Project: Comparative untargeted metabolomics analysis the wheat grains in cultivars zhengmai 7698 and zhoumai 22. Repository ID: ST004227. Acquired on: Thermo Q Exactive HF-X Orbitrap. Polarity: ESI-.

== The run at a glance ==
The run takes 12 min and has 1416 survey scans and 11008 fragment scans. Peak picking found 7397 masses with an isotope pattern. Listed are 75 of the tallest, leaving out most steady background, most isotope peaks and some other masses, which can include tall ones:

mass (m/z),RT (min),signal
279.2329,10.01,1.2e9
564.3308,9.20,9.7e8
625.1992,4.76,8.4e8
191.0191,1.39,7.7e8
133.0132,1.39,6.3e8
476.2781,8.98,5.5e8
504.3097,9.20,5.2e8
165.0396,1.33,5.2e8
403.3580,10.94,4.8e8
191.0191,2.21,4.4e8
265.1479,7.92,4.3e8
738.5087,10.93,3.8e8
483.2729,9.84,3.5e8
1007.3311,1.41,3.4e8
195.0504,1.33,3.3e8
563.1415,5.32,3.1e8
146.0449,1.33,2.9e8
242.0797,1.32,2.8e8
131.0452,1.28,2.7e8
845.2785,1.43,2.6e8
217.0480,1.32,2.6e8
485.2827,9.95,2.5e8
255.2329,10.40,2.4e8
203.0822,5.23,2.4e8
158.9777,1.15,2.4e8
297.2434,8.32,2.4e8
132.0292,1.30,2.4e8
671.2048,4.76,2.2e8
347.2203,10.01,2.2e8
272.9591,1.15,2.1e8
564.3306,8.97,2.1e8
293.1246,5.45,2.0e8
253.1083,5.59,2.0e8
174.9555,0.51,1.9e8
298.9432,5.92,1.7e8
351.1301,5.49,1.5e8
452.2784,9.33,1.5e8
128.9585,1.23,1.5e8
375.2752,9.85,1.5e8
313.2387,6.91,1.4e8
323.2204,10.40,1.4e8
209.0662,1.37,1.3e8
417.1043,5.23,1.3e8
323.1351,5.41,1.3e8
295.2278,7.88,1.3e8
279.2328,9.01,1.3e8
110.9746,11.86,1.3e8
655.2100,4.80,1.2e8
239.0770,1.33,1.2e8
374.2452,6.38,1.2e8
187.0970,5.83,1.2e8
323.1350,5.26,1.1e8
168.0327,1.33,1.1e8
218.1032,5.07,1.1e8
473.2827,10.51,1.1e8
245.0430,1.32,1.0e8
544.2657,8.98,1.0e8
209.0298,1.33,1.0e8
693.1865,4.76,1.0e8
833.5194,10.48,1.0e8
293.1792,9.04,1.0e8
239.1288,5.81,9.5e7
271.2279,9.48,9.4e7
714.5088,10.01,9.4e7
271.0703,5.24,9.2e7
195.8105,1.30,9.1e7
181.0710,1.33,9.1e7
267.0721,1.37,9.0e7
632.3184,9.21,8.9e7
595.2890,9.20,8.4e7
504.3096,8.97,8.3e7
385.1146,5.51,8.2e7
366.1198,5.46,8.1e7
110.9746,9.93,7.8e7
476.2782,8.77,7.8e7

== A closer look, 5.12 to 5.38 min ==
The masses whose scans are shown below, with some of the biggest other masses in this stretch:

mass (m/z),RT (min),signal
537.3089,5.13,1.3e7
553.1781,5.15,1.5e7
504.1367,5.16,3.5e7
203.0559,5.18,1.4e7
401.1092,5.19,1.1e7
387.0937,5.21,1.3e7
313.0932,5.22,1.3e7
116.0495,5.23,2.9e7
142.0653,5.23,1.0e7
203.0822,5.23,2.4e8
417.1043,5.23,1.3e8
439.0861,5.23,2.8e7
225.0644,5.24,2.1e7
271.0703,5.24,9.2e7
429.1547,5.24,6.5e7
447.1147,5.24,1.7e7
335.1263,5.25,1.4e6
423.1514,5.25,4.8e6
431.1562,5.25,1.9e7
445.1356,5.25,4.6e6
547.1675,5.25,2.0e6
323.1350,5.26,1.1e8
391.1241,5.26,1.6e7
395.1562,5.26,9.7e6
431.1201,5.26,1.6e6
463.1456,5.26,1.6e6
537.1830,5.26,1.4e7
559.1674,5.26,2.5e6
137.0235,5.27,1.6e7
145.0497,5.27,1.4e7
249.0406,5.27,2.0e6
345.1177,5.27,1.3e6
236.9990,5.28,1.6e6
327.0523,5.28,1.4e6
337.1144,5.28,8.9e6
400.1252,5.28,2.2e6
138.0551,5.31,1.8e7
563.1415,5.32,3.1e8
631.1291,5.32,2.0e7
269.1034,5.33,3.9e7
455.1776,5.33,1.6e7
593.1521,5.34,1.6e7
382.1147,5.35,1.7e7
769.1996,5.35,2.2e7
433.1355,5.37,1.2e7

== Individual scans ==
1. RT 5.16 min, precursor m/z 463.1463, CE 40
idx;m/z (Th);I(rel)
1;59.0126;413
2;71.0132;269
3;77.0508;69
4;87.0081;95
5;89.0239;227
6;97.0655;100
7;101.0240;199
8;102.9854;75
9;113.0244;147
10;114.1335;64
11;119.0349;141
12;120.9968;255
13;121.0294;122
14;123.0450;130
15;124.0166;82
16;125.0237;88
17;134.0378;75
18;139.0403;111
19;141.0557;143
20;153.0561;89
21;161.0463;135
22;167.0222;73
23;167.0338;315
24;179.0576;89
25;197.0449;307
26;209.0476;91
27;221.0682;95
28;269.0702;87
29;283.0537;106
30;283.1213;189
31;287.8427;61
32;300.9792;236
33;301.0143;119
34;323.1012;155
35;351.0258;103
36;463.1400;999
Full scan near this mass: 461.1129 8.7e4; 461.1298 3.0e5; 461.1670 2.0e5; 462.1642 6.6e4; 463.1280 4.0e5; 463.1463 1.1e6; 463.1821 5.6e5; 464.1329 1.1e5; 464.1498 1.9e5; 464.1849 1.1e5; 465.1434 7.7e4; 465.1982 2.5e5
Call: Composition C19H27O13-; not identified further. Estimated probability 0.97.
Fragment ions: 59.0126 C2H3O2- | 71.0132 C3H3O2- | 87.0081 C3H3O3- | 89.0239 C3H5O3- | 97.0655 C6H9O- | 101.0240 C4H5O3- | 113.0244 C5H5O3- | 119.0349 C4H7O4- | 121.0294 C7H5O2- | 123.0450 C7H7O2- | 124.0166 C6H4O3-• | 125.0237 C6H5O3- | 167.0338 C8H7O4- | 197.0449 C9H9O5- | 463.1400 C19H27O13- (precursor)

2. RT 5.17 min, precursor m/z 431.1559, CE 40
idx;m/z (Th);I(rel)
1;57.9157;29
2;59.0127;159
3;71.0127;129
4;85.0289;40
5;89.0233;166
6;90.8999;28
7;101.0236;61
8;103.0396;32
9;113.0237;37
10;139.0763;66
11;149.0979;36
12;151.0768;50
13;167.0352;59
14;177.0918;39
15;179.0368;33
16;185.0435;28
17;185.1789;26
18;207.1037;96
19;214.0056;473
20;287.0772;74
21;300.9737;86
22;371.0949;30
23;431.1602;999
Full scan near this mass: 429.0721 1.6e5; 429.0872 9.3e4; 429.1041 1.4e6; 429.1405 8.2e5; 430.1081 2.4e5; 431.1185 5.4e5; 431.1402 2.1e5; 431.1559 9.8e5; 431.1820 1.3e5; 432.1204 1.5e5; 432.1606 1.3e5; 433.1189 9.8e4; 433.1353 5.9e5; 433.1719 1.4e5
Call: No formula scored well. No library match.

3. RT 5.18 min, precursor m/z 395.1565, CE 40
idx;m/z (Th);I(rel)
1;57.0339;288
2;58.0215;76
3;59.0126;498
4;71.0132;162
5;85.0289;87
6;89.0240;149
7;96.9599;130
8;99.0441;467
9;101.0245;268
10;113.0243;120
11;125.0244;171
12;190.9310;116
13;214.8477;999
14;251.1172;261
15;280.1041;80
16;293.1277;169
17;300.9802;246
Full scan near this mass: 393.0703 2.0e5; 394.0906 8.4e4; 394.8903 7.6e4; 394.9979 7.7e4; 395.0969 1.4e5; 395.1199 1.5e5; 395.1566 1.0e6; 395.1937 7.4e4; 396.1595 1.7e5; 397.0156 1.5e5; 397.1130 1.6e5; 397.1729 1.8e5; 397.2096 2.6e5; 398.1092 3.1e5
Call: Best ion formula, uncertain: C16H27O11-. This scan alone may not settle the call. Estimated probability 0.79.
Fragment ions: 57.0339 C3H5O- | 59.0126 C2H3O2- | 71.0132 C3H3O2- | 85.0289 C4H5O2- | 89.0240 C3H5O3- | 99.0441 C5H7O2- | 101.0245 C4H5O3- | 113.0243 C5H5O3- | 125.0244 C6H5O3-

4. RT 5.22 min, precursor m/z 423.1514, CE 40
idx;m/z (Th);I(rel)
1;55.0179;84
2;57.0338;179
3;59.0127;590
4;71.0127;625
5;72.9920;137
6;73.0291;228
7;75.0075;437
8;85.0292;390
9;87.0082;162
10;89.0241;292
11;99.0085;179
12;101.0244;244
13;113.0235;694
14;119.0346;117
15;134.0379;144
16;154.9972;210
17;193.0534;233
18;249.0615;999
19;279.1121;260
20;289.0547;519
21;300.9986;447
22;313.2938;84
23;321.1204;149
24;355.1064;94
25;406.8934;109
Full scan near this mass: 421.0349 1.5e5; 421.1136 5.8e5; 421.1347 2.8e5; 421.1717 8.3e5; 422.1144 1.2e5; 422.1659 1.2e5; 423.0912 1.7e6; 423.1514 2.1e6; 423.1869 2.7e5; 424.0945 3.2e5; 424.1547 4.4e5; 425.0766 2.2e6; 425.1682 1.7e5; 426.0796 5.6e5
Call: No formula scored well. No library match.

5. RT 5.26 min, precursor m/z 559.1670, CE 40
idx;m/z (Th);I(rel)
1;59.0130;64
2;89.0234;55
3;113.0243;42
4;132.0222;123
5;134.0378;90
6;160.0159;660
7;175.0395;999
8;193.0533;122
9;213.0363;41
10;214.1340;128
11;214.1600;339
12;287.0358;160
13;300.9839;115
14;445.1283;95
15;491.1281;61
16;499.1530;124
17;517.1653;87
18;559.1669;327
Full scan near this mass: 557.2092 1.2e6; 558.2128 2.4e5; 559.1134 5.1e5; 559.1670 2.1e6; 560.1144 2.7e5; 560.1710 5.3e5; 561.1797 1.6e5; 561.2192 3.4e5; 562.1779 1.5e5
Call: Likely formula C24H32O15 ([M-H]-, ion C24H31O15-). Estimated probability 0.97. Class: Cinnamic acids and derivatives.
Fragment ions: 59.0130 C2H3O2- | 89.0234 C3H5O3- | 113.0243 C5H5O3- | 175.0395 C10H7O3- | 214.1340 C15H18O-• | 559.1669 C24H31O15- (precursor)

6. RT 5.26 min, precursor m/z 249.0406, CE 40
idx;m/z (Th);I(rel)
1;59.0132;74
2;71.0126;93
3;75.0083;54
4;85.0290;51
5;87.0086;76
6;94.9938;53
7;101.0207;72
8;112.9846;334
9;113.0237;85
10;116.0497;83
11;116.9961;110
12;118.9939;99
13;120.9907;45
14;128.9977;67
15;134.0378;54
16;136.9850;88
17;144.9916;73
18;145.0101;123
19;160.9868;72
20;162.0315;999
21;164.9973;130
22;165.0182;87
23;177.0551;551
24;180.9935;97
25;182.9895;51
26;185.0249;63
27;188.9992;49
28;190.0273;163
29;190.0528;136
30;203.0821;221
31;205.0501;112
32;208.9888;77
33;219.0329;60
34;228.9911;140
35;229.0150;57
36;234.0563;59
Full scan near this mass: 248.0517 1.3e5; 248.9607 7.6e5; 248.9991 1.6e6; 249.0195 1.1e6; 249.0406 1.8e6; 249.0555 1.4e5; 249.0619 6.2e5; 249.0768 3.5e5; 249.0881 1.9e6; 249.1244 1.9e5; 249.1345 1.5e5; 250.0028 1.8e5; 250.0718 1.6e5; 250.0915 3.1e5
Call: Composition C12H9O6-; not identified further. Estimated probability 0.99.
Fragment ions: 59.0132 C2H3O2- (loss of C10H6O4) | 71.0126 C3H3O2- (loss of C9H6O4) | 75.0083 C2H3O3- (loss of C10H6O3) | 85.0290 C4H5O2- (loss of C8H4O4) | 87.0086 C3H3O3- (loss of C9H6O3) | 113.0237 C5H5O3- (loss of C7H4O3) | 162.0315 C9H6O3-• | 165.0182 C8H5O4- (loss of C4H4O2) | 177.0551 C10H9O3- (loss of C2O3) | 205.0501 C11H9O4- (loss of CO2)

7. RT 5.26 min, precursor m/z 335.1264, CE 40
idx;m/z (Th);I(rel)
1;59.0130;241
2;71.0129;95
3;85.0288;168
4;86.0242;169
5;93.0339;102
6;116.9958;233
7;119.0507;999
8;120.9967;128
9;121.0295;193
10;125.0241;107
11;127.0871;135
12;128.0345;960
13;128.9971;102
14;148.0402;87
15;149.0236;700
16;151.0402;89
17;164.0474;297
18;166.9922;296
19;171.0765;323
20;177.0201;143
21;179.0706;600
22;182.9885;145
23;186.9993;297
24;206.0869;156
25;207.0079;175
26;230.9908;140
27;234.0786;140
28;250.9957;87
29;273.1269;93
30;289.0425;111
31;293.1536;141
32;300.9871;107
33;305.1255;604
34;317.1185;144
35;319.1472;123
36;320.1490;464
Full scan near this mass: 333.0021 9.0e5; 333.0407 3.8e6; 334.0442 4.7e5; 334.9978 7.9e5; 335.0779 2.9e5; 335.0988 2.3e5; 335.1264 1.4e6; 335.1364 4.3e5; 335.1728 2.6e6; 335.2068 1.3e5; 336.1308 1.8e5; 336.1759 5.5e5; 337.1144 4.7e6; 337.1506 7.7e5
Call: No formula scored well. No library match. The spectrum may be mixed.

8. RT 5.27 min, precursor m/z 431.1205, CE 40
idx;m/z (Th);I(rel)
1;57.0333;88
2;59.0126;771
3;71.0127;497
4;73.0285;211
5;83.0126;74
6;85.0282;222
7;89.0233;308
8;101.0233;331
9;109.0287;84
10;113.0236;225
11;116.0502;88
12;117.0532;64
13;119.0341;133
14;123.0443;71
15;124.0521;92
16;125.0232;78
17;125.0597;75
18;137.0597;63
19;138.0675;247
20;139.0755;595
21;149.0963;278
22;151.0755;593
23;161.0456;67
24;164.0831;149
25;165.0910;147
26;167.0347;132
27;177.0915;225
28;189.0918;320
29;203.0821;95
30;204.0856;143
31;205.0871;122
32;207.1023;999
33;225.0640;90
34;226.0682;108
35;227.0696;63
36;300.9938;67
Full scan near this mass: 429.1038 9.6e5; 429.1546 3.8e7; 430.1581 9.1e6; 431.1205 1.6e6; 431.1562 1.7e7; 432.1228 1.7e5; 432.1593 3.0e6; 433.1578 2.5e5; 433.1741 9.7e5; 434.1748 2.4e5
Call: No formula scored well. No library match. The spectrum may be mixed.

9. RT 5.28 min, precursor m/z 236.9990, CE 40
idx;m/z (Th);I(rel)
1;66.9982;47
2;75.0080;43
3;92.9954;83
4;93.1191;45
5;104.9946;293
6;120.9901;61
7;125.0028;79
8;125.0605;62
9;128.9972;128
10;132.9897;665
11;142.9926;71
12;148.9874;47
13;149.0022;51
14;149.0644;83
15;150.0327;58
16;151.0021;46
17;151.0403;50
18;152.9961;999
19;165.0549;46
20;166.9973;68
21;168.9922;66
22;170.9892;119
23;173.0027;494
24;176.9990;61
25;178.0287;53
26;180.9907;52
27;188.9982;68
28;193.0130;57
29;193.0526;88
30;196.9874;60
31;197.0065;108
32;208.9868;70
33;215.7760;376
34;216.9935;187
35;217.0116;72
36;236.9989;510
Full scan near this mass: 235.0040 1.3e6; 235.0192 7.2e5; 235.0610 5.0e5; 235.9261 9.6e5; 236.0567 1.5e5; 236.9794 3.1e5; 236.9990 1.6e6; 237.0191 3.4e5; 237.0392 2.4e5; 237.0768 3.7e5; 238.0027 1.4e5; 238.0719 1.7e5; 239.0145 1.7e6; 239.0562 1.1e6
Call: Composition C6H3F6O3-; not identified further. This scan alone may not settle the call. Estimated probability 0.96.
Fragment ions: 66.9982 C4F- | 75.0080 C2H3O3- (loss of C4F6) | 92.9954 C3F3- (loss of C3H3F3O3) | 104.9946 C4F3- (loss of C2H3F3O3) | 120.9901 C4F3O- (loss of C2H3F3O2) | 132.9897 C5F3O- | 149.0022 C3H2F5O- (loss of C3HFO2) | 151.0021 C2H3F4O3- (loss of C4F2) | 168.9922 C2H2F5O3- (loss of C4HF) | 173.0027 C5H2F5O- (loss of CHFO2) | 236.9989 C6H3F6O3- (precursor)

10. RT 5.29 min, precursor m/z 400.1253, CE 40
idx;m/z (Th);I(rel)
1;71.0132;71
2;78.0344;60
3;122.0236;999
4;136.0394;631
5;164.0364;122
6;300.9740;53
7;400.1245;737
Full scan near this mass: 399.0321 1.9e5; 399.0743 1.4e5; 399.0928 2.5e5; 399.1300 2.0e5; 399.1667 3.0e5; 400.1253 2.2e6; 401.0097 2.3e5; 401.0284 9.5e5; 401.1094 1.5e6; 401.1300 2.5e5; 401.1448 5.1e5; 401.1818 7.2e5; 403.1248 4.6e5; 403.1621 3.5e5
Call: No formula scored well. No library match.

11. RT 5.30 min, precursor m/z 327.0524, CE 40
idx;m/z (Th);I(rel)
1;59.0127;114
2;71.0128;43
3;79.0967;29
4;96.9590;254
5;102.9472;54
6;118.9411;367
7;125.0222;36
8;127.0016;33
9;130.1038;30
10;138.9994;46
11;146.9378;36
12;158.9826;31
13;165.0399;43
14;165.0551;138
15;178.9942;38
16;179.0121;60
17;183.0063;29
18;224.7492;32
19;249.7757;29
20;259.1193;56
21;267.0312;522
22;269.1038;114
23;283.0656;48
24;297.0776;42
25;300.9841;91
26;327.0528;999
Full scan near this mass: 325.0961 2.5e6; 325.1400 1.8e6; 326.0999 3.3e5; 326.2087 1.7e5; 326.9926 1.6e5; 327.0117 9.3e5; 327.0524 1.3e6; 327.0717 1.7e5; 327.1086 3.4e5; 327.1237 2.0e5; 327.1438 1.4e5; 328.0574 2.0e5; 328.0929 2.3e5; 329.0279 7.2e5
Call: No formula scored well. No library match. The spectrum may be mixed.

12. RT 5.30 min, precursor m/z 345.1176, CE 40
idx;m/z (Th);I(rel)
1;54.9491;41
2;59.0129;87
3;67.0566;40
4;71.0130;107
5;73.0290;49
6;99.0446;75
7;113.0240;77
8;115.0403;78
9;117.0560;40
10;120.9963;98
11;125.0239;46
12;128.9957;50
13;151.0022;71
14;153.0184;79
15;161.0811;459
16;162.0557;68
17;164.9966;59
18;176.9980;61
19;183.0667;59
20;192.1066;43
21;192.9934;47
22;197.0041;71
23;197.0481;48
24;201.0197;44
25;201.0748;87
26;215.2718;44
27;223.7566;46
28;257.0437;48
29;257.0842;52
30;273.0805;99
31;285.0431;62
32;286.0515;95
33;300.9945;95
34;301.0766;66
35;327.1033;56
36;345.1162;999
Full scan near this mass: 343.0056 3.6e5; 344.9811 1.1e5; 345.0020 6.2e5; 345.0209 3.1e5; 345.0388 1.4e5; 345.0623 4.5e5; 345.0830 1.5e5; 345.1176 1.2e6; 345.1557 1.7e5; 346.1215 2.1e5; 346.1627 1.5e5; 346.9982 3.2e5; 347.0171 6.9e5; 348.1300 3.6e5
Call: Composition C13H22NaO9-; not identified further. Another ion of the same compound would help confirm this. Estimated probability 0.92.
Fragment ions: 59.0129 C2H3O2- | 71.0130 C3H3O2- | 73.0290 C3H5O2- | 99.0446 C5H7O2- | 113.0240 C5H5O3- | 125.0239 C6H5O3- | 153.0184 C7H5O4- | 161.0811 C7H13O4- (loss of C6H9NaO5) | 201.0748 C9H13O5- (loss of C4H9NaO4) | 327.1033 C13H20NaO8- (loss of H2O) | 345.1162 C13H22NaO9- (precursor)

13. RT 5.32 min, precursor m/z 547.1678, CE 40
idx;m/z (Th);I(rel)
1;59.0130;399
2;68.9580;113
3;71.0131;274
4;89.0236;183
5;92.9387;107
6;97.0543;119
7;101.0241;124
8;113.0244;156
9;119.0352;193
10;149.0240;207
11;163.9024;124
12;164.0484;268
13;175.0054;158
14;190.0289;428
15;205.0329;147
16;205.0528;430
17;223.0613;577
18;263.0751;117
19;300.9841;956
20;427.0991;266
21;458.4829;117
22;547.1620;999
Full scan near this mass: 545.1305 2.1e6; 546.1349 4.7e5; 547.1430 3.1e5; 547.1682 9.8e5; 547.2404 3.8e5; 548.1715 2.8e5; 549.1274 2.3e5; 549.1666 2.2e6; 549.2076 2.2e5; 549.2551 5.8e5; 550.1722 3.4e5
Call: Composition C23H31O15-; not identified further.

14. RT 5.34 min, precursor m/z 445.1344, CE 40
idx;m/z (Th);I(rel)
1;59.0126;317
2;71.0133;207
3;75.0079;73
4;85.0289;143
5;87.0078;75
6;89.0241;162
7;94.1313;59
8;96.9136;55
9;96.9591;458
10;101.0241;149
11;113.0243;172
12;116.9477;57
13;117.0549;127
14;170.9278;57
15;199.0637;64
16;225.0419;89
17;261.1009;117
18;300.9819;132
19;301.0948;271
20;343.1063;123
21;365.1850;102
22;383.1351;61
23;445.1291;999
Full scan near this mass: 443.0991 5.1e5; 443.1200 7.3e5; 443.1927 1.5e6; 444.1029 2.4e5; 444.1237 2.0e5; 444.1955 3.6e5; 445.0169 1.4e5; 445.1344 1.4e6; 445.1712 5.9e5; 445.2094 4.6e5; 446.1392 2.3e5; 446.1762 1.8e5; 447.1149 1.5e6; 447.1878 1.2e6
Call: No formula scored well. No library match.

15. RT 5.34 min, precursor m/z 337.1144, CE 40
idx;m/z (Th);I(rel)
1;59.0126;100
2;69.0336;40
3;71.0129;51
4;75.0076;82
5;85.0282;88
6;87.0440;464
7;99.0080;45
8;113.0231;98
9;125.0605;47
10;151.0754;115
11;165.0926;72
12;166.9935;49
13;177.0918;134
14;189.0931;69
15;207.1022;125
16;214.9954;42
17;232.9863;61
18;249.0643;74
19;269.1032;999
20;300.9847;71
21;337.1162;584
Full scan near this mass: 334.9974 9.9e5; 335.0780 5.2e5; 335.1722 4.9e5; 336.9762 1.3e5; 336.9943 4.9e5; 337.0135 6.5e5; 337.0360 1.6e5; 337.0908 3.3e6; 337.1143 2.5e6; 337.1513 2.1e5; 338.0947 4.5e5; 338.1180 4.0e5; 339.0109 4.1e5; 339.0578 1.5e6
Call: No formula scored well. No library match. The spectrum may be mixed.

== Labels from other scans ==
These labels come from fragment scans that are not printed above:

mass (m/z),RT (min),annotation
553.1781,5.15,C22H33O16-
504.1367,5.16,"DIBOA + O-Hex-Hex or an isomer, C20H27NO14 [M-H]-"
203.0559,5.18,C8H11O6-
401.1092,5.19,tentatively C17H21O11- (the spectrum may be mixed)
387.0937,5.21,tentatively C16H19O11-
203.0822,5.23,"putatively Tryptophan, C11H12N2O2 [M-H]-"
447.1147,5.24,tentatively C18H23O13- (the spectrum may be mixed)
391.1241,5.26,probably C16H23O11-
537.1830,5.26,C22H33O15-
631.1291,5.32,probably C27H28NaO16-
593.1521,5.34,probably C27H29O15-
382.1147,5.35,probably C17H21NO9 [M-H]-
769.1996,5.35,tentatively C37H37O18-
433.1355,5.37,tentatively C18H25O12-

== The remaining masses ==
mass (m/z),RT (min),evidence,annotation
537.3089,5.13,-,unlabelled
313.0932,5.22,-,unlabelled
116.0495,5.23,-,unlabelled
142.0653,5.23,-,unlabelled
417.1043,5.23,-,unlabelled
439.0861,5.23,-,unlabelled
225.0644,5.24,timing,probably [M+Na-2H]- of the molecule that gives 203.0822 (putatively Tryptophan)
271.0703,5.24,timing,probably [M-H+HCOONa]- of the molecule that gives 203.0822 (putatively Tryptophan)
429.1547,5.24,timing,probably [2M+Na-2H]- of the molecule that gives 203.0822 (putatively Tryptophan)
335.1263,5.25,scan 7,unlabelled
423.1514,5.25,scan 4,unlabelled
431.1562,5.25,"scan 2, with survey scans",probably an isotope peak of 429.1547
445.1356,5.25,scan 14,unlabelled
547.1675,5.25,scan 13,probably C23H31O15-
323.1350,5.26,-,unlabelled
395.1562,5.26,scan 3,tentatively C16H27O11-
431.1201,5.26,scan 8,unlabelled
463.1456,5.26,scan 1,C19H27O13-
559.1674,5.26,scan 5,probably C24H32O15 [M-H]-
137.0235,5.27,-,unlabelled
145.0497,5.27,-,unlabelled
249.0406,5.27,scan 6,C12H9O6-
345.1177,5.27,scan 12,probably C13H22NaO9-
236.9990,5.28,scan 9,probably C6H3F6O3-
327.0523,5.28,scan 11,unlabelled
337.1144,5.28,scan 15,unlabelled
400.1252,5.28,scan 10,unlabelled
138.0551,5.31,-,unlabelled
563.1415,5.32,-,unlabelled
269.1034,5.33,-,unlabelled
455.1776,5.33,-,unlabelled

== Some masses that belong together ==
- At 5.23 min, 4 masses probably come from one molecule, putatively Tryptophan (C11H12N2O2): 203.0822 [M-H]-, 225.0644 [M+Na-2H]-, 271.0703 [M-H+HCOONa]- and 429.1547 [2M+Na-2H]-.